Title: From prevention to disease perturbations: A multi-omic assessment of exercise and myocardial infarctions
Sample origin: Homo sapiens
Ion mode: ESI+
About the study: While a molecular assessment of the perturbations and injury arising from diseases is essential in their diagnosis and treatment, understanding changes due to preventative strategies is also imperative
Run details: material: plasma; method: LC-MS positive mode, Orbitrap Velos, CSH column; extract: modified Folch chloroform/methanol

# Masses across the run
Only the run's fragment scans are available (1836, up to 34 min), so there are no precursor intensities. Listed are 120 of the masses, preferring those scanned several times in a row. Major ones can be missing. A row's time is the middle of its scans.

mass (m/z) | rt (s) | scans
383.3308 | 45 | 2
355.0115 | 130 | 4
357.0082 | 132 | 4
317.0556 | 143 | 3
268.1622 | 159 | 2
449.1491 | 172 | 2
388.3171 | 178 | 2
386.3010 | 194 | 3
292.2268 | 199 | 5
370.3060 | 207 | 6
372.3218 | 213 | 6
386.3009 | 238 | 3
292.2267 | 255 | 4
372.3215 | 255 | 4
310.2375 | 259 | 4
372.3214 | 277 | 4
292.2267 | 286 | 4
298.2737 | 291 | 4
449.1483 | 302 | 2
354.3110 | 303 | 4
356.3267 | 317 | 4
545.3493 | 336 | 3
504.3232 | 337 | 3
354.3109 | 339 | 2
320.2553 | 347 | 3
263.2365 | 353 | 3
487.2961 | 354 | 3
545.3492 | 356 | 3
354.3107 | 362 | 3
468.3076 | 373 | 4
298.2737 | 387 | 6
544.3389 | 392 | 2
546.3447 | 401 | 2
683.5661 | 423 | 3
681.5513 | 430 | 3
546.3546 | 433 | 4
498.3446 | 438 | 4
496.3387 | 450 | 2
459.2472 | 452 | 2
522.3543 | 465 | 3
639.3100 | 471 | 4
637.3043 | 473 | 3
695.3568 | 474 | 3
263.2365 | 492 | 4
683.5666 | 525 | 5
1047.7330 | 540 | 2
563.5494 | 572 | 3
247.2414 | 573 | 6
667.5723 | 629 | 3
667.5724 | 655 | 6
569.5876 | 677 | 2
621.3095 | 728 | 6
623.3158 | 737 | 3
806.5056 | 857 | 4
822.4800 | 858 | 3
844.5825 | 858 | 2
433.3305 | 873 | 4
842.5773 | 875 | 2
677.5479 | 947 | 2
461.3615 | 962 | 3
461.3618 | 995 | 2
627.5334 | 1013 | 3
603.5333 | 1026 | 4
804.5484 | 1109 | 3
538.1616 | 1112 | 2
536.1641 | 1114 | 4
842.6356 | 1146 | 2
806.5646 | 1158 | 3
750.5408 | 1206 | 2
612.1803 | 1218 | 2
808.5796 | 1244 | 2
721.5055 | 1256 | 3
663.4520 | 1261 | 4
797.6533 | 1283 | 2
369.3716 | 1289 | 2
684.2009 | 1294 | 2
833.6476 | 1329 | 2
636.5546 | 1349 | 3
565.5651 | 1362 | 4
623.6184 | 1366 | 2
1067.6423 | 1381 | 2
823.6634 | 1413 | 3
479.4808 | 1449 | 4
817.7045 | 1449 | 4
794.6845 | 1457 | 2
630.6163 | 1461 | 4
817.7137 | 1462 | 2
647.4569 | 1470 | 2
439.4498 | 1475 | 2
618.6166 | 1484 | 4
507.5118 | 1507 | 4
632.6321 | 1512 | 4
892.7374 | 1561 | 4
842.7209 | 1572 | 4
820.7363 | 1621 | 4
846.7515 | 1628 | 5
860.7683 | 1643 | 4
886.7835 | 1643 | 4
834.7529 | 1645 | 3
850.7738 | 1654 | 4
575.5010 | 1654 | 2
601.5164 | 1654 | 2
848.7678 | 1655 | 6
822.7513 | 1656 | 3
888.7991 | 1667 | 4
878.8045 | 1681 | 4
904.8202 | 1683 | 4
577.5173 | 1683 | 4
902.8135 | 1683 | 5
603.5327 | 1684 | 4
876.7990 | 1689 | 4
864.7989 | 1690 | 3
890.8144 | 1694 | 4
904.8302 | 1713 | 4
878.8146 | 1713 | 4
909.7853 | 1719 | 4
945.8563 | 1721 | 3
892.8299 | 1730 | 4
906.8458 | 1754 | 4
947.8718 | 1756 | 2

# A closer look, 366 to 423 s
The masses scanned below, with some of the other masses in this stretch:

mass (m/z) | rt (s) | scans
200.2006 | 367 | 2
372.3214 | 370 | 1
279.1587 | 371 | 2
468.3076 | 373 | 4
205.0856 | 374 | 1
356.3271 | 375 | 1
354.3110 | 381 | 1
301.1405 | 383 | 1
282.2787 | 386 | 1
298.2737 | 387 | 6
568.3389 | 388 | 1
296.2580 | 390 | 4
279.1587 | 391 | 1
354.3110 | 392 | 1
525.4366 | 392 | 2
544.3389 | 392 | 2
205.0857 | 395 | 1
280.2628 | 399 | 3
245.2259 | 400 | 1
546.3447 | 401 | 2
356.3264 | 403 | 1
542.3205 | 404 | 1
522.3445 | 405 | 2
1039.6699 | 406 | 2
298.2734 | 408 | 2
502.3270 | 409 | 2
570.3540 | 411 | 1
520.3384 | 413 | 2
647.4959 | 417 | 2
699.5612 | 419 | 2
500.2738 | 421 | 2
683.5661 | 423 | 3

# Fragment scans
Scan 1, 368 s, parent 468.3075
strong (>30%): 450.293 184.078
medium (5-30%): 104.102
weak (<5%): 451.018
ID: The ion is C22H47NO7P+.

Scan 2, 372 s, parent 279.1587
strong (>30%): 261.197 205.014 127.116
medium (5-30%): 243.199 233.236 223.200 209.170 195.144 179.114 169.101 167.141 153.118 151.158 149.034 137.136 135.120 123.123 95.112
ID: The ion is C16H23O4+. This scan alone may not settle the call. Much of the strong signal is not assigned to this ion.

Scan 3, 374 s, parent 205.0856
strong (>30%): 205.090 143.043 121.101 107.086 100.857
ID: Tentative composition C12H13O3+. (p = 0.84).
Peaks: 107.086: C8H11+; 121.101: C9H13+

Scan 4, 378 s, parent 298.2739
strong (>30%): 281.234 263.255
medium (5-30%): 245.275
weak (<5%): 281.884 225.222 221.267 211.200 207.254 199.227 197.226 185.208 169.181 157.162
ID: The ion is C18H36NO2+.

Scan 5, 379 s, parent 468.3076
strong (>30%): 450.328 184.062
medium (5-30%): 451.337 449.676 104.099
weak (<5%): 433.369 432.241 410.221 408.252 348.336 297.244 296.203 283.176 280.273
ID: The ion is C22H47NO7P+. This scan alone may not settle the call. Much of the strong signal is not assigned to this ion.

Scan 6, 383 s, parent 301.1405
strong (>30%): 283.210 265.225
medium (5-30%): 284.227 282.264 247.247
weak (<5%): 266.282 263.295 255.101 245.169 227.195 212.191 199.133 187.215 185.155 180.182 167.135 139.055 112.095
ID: Tentative composition C16H22NaO4+. This ion alone may not settle the call.

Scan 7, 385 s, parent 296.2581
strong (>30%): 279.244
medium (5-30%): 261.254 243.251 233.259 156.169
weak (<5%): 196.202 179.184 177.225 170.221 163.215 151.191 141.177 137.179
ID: The ion is C18H34NO2+. This scan alone may not settle the call. Much of the strong signal is not assigned to this ion.

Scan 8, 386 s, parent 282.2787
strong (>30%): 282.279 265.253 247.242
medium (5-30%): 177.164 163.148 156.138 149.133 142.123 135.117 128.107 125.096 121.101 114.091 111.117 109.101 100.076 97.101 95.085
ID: Tentatively the lipid FA 18:1 amide (C18H35NO, [M+H]+). (p = 0.61).
Peaks: 95.085: C7H11+; 97.101: C7H13+; 100.076: C5H10NO+; 109.101: C8H13+; 111.117: C8H15+; 114.091: C6H12NO+; 121.101: C9H13+; 125.096: C8H13O+; 128.107: C7H14NO+; 135.117: C10H15+; 142.123: C8H16NO+; 149.133: C11H17+; 156.138: C9H18NO+; 247.242: C18H31+; 265.253: C18H33O+; 282.279: C18H36NO+ precursor

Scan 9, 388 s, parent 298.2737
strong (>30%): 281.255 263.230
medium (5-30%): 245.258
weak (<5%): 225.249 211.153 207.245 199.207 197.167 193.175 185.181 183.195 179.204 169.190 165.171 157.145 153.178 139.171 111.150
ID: Tentative composition C18H36NO2+. Much of the strong signal is not assigned to this ion.

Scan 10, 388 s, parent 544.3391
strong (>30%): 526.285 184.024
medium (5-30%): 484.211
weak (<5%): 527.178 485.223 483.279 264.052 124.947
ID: The ion is C28H51NO7P+. This scan alone may not settle the call. Much of the strong signal is not assigned to this ion.

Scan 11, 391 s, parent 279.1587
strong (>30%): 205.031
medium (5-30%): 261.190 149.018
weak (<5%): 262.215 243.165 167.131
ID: Tentative composition C16H23O4+. The call may need more than this one scan. Much of the strong signal is not assigned to this ion.

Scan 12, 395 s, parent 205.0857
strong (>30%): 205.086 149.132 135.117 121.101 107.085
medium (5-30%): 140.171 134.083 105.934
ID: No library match. No formula scored well.

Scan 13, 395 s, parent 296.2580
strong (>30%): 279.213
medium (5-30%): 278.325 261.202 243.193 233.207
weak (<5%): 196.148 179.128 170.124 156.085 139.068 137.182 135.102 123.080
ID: The ion is C18H34NO2+. This scan alone may not settle the call. Much of the strong signal is not assigned to this ion.

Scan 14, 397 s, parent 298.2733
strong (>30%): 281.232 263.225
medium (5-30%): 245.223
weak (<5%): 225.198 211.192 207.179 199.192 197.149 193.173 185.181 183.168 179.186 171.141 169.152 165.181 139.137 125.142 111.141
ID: Tentative composition C18H36NO2+. This scan alone may not settle the call. Much of the strong signal is not assigned to this ion.

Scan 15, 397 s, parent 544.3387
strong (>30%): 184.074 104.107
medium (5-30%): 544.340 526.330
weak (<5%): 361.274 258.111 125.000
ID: Level 3: LPC 20:4 | C28H50NO7P | [M+H]+.
Peaks: 104.107: C5H14NO+; 184.074: C5H15NO4P+; 526.330: C28H49NO6P+; 544.340: C28H51NO7P+ precursor

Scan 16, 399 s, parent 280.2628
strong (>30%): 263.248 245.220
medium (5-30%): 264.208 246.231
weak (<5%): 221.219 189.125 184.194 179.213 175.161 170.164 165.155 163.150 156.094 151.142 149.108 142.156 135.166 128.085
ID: Tentative composition C18H34NO+. Much of the strong signal is not assigned to this ion.

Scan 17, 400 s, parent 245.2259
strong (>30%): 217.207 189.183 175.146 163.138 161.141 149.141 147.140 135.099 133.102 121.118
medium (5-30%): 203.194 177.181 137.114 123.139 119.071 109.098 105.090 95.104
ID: The ion is C18H29+. May be an in-source fragment. Much of the strong signal is not assigned to this ion.

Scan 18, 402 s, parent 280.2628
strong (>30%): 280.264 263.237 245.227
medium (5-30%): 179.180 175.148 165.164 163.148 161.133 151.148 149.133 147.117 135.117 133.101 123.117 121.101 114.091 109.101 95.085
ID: The ion is C18H34NO+. (p = 1.00).
Peaks: 95.085: C7H11+; 109.101: C8H13+; 114.091: C6H12NO+; 121.101: C9H13+; 123.117: C9H15+; 133.101: C10H13+; 135.117: C10H15+; 147.117: C11H15+; 149.133: C11H17+; 151.148: C11H19+; 163.148: C12H19+; 165.164: C12H21+; 179.180: C13H23+; 245.227: C18H29+; 263.237: C18H31O+; 280.264: C18H34NO+ precursor

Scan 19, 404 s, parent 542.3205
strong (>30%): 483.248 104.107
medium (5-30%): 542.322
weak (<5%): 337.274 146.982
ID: Ion C26H50NNaO7P+, likely [M+Na]+ of C26H50NO7P; structure open. (p = 0.99).
Peaks: 104.107: C5H14NO+; 483.248: C23H41NaO7P+; 542.322: C26H50NNaO7P+ precursor

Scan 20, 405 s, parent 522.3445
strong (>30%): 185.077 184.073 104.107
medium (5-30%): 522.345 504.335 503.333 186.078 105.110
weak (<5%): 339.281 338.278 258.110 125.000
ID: Tentatively the lipid LPC 18:2 (C26H50NO7P, [M+H]+). What was isolated is the M+2 isotope of that ion. (p = 0.66)

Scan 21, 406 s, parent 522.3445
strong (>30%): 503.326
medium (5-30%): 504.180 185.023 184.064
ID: Tentative composition C26H51NO7P+. What was isolated is the M+2 isotope of that ion.

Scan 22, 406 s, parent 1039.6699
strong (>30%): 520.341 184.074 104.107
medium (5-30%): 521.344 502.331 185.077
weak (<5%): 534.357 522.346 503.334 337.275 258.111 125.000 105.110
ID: Comes out with scan 19, and the two masses fit one molecule, C26H50NO7P, as [M+Na]+ there and [2M+H]+ here. The ion is then C52H101N2O14P2+.
Peaks: 104.107: C5H14NO+; 125.000: C2H6O4P+; 184.074: C5H15NO4P+

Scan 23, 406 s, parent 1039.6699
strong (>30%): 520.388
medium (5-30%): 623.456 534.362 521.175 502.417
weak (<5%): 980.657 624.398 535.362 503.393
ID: Elutes with scan 19, and the two masses fit one molecule, C26H50NO7P, as [M+Na]+ there and [2M+H]+ here. So this ion is probably C52H101N2O14P2+.

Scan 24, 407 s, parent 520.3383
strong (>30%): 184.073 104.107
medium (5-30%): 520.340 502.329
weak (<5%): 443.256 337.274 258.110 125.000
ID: Fragments are those of a lysophosphatidylcholine. Mass fits LPC 18:2, C26H50NO7P, as [M+H]+. The chain is known only by its carbons and double bonds.
Peaks: 104.107: C5H14NO+; 184.073: C5H15NO4P+; 502.329: C26H49NO6P+; 520.340: C26H51NO7P+ precursor

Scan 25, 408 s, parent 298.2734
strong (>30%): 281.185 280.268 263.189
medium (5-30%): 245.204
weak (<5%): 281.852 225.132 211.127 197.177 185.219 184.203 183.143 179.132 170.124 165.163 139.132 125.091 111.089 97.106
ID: Tentative composition C18H36NO2+. Much of the strong signal is not assigned to this ion.

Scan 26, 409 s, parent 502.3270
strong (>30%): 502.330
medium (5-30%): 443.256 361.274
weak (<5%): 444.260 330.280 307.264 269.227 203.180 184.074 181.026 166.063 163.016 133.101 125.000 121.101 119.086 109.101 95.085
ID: Tentative composition C26H49NO6P+. (p = 0.88).
Peaks: 95.085: C7H11+; 119.086: C9H11+; 125.000: C2H6O4P+; 163.016: C5H8O4P+; 181.026: C5H10O5P+; 184.074: C5H15NO4P+; 203.180: C15H23+; 269.227: C20H29+; 330.280: C22H36NO+; 361.274: C23H37O3+; 443.256: C23H40O6P+; 502.330: C26H49NO6P+ precursor

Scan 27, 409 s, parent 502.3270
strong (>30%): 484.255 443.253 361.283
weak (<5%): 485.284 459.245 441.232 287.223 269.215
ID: Tentative composition C26H49NO6P+. This scan alone may not settle the call.

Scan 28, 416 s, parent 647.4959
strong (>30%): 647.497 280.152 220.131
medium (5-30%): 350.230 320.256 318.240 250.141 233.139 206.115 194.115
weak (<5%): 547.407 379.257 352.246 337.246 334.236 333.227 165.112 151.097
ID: Ion C36H68N2NaO6+, likely [M+Na]+ of C36H68N2O6; structure open. (p = 0.76).
Peaks: 194.115: C9H17NNaO2+; 206.115: C10H17NNaO2+; 220.131: C11H19NNaO2+; 233.139: C11H21O5+; 250.141: C12H21NNaO3+; 280.152: C13H23NNaO4+; 318.240: C18H33NNaO2+; 320.256: C18H35NNaO2+; 350.230: C18H33NNaO4+; 352.246: C18H35NNaO4+; 647.497: C36H68N2NaO6+ precursor

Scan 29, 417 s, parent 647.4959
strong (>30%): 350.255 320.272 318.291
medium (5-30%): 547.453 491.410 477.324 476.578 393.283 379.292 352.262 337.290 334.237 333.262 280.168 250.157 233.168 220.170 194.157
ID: Ion C36H68N2NaO6+, likely [M+Na]+ of C36H68N2O6; structure open. This scan alone may not settle the call. (p = 0.71).
Peaks: 220.170: C14H22NO+; 318.291: C22H38O+•; 320.272: C21H36O2+•; 333.262: C18H37O5+; 334.237: C20H32NO3+; 337.290: C25H37+; 350.255: C17H36NO6+; 379.292: C20H40N2NaO3+; 491.410: C31H55O4+

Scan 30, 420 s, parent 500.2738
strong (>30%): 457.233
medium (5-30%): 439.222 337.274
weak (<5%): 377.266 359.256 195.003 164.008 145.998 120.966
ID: Tentatively the lipid LPE 18:2 (C23H44NO7P, [M+Na]+). (p = 0.53).
Peaks: 337.274: C21H37O3+; 439.222: C21H37NaO6P+; 457.233: C21H39NaO7P+

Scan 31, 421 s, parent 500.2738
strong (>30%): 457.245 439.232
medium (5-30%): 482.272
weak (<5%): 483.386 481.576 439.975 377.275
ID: The ion is C23H44NNaO7P+. This scan alone may not settle the call. Much of the strong signal is not assigned to this ion.

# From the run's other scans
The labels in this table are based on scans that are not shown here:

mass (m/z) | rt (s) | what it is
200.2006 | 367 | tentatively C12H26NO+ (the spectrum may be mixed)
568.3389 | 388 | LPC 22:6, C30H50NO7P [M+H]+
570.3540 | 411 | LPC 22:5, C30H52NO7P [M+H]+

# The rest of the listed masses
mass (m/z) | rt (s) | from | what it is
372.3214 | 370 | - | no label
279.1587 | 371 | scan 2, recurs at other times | probably C16H23O4+ (the spectrum may be mixed) (perhaps background, or a peak's tail)
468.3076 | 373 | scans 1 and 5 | probably C22H47NO7P+
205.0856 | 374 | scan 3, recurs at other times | tentatively C12H13O3+ (perhaps background, or a peak's tail)
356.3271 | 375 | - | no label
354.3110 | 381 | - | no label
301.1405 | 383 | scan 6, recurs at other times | tentatively C16H22NaO4+ (perhaps background, or a peak's tail)
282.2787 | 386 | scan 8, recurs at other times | tentatively FA 18:1 amide, C18H35NO [M+H]+, usually a lab contaminant (perhaps background, or a peak's tail)
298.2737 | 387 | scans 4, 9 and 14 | probably C18H36NO2+
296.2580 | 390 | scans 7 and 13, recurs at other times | probably C18H34NO2+ (the spectrum may be mixed) (perhaps background, or a peak's tail)
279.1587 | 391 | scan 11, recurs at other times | tentatively C16H23O4+ (the spectrum may be mixed) (perhaps background, or a peak's tail)
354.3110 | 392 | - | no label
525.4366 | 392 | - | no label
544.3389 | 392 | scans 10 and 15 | LPC 20:4, C28H50NO7P [M+H]+
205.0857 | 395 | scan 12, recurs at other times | no label (perhaps background, or a peak's tail)
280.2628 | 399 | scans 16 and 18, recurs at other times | tentatively C18H34NO+ (the spectrum may be mixed) (perhaps background, or a peak's tail)
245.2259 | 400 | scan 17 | probably C18H29+ (the spectrum may be mixed)
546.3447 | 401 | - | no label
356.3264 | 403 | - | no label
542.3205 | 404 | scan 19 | probably C26H50NO7P [M+Na]+
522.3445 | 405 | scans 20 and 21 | perhaps an isotope peak of C26H51NO7P+
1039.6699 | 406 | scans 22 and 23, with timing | probably [2M+H]+ of the molecule that gives 542.3205 (C26H50NO7P)
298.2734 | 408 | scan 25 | tentatively C18H36NO2+ (the spectrum may be mixed)
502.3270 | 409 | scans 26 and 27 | tentatively C26H49NO6P+
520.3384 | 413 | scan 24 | LPC 18:2, C26H50NO7P [M+H]+
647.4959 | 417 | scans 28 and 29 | probably C36H68N2O6 [M+Na]+
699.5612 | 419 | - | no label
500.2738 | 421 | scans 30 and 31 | tentatively LPE 18:2, C23H44NO7P [M+Na]+
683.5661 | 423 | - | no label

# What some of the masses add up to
- At 404 s, 2 masses probably come from one molecule, C26H50NO7P: 542.3205 [M+Na]+ and 1039.6699 [2M+H]+.